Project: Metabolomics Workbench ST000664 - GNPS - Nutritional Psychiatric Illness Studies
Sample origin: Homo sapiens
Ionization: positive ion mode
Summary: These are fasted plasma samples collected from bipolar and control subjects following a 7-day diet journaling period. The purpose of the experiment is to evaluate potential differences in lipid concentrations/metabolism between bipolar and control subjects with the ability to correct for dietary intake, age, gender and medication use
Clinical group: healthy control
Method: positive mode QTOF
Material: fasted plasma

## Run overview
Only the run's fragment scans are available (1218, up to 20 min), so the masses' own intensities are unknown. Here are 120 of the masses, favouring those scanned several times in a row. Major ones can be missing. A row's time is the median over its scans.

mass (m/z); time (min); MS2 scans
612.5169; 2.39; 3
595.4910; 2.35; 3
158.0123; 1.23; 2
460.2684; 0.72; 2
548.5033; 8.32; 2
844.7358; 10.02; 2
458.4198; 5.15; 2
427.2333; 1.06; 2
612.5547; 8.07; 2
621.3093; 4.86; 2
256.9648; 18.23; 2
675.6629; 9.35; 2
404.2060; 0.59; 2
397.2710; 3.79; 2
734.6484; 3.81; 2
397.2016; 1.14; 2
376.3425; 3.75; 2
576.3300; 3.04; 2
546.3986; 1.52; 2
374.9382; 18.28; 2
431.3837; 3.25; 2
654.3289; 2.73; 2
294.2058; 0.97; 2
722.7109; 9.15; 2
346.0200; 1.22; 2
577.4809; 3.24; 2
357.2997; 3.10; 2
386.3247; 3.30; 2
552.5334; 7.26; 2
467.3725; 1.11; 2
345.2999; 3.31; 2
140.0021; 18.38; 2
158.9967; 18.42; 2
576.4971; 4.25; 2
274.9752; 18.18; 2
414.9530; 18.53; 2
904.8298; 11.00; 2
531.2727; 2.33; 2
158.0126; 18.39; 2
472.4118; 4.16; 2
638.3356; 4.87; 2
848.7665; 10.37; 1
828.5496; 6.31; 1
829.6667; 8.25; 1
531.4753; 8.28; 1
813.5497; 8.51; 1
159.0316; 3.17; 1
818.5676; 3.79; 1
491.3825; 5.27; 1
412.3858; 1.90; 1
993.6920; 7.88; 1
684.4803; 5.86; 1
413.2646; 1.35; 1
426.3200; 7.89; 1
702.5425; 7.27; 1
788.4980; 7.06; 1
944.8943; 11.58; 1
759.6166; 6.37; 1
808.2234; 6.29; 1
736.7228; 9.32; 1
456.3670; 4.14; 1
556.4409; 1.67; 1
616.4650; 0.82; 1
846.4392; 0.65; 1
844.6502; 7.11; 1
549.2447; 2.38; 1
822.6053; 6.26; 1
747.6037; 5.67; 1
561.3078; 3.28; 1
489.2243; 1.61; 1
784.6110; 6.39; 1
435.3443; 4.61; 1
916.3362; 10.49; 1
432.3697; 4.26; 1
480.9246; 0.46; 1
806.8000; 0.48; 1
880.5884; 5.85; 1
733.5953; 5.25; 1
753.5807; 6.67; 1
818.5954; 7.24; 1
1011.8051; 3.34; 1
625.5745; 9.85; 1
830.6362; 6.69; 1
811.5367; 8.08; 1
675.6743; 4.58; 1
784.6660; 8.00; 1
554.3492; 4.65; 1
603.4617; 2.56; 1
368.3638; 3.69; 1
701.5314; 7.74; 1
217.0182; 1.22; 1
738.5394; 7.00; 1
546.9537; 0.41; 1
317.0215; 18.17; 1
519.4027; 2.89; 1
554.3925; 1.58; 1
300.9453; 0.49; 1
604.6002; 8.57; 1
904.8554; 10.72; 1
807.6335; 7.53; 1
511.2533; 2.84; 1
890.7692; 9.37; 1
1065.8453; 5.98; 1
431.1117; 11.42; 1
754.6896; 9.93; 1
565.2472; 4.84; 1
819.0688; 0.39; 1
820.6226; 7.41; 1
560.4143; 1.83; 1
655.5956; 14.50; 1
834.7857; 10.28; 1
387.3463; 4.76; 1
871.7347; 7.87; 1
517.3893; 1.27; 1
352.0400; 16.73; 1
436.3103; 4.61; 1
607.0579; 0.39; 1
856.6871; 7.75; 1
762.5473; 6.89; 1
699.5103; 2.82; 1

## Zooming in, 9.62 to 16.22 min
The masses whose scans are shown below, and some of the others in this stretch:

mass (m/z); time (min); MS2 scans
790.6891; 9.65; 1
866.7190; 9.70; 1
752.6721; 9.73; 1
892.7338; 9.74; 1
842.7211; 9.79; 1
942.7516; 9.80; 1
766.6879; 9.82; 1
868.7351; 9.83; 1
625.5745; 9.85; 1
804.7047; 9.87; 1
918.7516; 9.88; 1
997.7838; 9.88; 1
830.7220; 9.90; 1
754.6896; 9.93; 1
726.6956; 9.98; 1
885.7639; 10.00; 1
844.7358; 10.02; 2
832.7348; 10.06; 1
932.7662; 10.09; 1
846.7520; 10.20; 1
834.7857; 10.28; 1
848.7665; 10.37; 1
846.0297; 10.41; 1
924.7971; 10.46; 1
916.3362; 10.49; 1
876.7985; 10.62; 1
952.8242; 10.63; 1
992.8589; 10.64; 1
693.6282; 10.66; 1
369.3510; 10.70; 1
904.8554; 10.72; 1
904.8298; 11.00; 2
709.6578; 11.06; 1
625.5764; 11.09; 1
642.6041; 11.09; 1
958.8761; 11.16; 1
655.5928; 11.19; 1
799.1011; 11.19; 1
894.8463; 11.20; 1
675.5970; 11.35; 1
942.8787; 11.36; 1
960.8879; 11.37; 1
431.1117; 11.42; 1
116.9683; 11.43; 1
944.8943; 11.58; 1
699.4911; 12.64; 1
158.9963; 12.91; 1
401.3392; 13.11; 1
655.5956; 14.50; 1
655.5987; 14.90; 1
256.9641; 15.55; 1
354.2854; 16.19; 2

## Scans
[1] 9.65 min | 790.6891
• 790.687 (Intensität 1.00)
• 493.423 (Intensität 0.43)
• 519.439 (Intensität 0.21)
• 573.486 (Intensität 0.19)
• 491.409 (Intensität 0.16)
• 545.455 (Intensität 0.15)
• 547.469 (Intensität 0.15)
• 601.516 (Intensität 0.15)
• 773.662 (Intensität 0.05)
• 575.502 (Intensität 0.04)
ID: Level 3: TG 46:3 | C49H88O6 | [M+NH4]+.

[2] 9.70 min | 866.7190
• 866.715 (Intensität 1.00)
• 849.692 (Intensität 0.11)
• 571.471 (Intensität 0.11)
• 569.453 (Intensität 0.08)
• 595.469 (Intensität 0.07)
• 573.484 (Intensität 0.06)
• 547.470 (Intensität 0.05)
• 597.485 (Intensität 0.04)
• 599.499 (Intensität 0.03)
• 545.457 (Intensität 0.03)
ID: Fragments: 571.471 C37H63O4+, 547.470 C35H63O4+, 545.457 C35H61O4+. Precursor ion composition C55H96NO6+; no structure assigned.

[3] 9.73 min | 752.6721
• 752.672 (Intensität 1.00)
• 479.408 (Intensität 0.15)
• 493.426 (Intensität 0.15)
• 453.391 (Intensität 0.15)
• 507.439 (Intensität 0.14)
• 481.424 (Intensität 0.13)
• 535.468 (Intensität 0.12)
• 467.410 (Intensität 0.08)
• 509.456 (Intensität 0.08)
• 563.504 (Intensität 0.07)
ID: Assigned ions: 507.439 C32H59O4+, 493.426 C31H57O4+, 479.408 C30H55O4+. triacylglycerol; TG 43:1; C46H86O6; [M+NH4]+.

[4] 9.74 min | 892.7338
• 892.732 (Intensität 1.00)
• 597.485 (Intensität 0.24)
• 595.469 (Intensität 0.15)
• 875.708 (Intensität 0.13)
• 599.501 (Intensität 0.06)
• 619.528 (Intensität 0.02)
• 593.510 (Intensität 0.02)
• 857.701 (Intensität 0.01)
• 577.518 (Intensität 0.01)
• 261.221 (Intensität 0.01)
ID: Fragments: 875.708 C57H95O6+, 599.501 C39H67O4+, 597.485 C39H65O4+. Lipid: TG 54:8 (C57H94O6, [M+NH4]+).

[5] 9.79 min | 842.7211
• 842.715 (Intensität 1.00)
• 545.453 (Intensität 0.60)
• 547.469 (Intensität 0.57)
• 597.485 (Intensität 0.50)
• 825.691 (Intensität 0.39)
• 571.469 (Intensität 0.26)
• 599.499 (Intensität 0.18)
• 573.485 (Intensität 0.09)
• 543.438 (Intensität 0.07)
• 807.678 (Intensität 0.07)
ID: The ion is best explained as C53H96NO6+.

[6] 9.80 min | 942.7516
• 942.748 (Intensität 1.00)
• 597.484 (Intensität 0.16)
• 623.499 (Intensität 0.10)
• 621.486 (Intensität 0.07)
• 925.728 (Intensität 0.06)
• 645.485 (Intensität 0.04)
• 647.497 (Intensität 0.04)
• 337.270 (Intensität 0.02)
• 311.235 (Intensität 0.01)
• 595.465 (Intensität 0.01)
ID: Peaks explained: 925.728 C61H97O6+, 645.485 C43H65O4+, 621.486 C41H65O4+. Level 4: C61H100NO6+.

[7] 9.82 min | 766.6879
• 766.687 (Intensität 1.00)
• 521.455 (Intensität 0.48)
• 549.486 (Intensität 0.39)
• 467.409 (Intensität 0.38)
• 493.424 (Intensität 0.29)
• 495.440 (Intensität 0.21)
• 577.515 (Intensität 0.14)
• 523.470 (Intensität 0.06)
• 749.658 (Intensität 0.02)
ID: Fragment formulas: 549.486 C35H65O4+, 523.470 C33H63O4+, 521.455 C33H61O4+, 495.440 C31H59O4+, 493.424 C31H57O4+, 467.409 C29H55O4+. Lipid: TG 44:1 (C47H88O6, [M+NH4]+).

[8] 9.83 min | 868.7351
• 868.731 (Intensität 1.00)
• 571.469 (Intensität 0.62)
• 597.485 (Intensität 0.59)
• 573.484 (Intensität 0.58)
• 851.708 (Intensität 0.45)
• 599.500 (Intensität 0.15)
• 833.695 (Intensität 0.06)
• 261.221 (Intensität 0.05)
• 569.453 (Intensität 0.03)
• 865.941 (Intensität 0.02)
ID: Level 4: C55H98NO6+.

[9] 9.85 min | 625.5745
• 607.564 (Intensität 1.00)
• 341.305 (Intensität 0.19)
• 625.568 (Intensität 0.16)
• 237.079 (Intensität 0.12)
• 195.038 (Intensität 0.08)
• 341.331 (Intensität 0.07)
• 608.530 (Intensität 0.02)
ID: Assigned product ions: 607.564 C39H75O4+, 341.305 C21H41O3+. Ion formula probably C39H77O5+.

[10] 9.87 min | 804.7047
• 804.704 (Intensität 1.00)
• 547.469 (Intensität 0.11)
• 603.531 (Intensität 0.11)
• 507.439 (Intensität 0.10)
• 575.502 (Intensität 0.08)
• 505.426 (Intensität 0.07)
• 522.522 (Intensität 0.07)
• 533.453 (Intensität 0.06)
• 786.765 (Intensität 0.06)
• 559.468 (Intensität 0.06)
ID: triacylglycerol; TG 47:3; C50H90O6; [M+NH4]+.

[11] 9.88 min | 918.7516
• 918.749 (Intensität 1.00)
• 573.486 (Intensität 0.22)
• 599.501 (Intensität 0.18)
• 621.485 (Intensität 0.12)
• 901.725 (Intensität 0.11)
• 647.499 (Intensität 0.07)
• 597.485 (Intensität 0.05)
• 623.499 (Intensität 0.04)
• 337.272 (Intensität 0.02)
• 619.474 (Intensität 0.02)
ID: Peaks explained: 599.501 C39H67O4+, 573.486 C37H65O4+. triacylglycerol; TG 56:9; C59H96O6; [M+NH4]+. Sum composition; the individual chains are not resolved.

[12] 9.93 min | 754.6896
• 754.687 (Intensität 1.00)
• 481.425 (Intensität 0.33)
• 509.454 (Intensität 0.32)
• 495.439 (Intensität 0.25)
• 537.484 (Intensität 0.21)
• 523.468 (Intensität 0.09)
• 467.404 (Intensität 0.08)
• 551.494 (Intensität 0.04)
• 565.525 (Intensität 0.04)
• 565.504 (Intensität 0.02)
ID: Fragment formulas: 495.439 C31H59O4+, 481.425 C30H57O4+. [M+NH4]+ of TG 43:0, C46H88O6 (rule-based lipid annotation).

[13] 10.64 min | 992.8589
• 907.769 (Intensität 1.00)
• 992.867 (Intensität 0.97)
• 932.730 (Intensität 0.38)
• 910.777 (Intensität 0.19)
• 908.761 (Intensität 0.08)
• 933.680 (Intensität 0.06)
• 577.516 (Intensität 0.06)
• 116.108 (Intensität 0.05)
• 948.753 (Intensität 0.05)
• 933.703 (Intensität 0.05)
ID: Ion formula probably C64H114NO6+. Likely class: Glycerolipids.

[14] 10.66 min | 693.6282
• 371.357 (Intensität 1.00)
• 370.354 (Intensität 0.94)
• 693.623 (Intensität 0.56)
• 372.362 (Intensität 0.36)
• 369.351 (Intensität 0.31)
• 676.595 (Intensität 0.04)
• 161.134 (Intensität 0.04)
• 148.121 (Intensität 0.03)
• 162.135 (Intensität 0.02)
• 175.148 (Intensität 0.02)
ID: Ranked ion formulas (unconfirmed): C46H81N2O2+ 0.08.

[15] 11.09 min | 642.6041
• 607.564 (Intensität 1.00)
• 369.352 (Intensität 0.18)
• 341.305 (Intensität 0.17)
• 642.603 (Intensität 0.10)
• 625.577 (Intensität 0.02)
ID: Ion formula probably C39H80NO5+.

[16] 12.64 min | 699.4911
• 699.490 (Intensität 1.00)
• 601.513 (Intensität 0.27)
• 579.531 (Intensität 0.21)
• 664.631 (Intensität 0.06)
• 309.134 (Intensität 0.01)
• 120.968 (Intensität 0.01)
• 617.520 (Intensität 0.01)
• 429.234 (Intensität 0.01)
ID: The ion is C37H73NaO8P+. This scan alone may not settle the call.

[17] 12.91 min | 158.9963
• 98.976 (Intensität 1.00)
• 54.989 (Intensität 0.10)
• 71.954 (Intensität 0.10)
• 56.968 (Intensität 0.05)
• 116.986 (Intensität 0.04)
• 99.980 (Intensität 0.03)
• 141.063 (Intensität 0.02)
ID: Likely inorganic or metal-containing ion.

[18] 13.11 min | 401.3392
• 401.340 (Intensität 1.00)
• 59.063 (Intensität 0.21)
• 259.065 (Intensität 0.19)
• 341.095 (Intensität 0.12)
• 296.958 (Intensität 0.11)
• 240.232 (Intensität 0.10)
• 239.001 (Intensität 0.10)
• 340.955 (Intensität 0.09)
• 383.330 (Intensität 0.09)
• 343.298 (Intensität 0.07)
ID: Losses from the precursor: H2O to 383.330. Ion formula probably C27H45O2+. This spectrum alone may not be enough to confirm it.

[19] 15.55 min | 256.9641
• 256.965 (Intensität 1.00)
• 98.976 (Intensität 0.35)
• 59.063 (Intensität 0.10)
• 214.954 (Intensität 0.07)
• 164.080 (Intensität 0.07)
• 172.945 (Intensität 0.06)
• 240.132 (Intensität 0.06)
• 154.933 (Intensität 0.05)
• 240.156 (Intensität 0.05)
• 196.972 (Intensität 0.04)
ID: Likely inorganic or metal-containing ion.

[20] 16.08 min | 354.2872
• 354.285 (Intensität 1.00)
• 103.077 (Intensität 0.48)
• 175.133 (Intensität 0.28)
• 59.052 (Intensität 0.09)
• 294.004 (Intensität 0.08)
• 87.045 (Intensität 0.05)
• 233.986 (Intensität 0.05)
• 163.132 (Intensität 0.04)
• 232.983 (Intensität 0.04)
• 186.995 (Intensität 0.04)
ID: Assigned ions: 175.133 C9H19O3+, 103.077 C5H11O2+. Likely formula C17H36O6 ([M+NH4]+, ion C17H40NO6+). Likely class: Organooxygen compounds.
Possible structures for C17H36O6 [M+NH4]+ (probability): 0.39 CCCCOCCOCCOCOCCOCCOCCCC; 0.61 other

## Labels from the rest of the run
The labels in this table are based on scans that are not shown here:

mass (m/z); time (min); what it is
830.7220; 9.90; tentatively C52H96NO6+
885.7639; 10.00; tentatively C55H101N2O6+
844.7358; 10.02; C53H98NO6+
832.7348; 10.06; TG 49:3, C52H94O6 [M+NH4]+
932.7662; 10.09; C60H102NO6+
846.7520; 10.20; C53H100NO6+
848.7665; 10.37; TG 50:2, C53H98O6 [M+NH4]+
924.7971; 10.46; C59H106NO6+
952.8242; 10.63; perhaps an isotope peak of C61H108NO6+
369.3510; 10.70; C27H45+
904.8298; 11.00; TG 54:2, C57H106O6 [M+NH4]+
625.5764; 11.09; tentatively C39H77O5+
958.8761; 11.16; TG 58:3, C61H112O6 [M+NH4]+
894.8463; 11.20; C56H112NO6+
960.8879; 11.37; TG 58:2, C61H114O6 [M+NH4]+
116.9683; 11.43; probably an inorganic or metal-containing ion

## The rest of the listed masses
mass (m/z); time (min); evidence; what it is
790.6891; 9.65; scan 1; TG 46:3, C49H88O6 [M+NH4]+
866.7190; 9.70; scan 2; C55H96NO6+
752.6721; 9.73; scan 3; TG 43:1, C46H86O6 [M+NH4]+
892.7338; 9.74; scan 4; TG 54:8, C57H94O6 [M+NH4]+
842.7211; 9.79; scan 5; C53H96NO6+
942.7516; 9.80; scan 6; C61H100NO6+
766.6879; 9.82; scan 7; TG 44:1, C47H88O6 [M+NH4]+
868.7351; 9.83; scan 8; C55H98NO6+
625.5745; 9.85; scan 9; tentatively C39H77O5+
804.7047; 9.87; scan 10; TG 47:3, C50H90O6 [M+NH4]+
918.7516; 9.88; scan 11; TG 56:9, C59H96O6 [M+NH4]+
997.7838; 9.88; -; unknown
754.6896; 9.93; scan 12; TG 43:0, C46H88O6 [M+NH4]+
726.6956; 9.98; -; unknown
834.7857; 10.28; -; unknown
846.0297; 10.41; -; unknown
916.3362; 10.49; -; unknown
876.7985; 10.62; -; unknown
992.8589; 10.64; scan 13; tentatively C64H114NO6+
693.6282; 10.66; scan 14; unknown
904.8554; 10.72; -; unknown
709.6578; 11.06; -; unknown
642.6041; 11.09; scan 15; tentatively C39H80NO5+
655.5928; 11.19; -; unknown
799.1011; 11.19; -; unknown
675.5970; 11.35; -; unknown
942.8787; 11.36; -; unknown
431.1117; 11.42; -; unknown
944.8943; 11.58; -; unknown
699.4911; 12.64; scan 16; probably C37H73NaO8P+
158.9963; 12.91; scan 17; probably an inorganic or metal-containing ion
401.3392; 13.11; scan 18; tentatively C27H45O2+
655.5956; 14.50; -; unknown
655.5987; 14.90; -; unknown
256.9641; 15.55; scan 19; probably an inorganic or metal-containing ion
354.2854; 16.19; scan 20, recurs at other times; probably C17H36O6 [M+NH4]+ (perhaps background, or a peak's tail)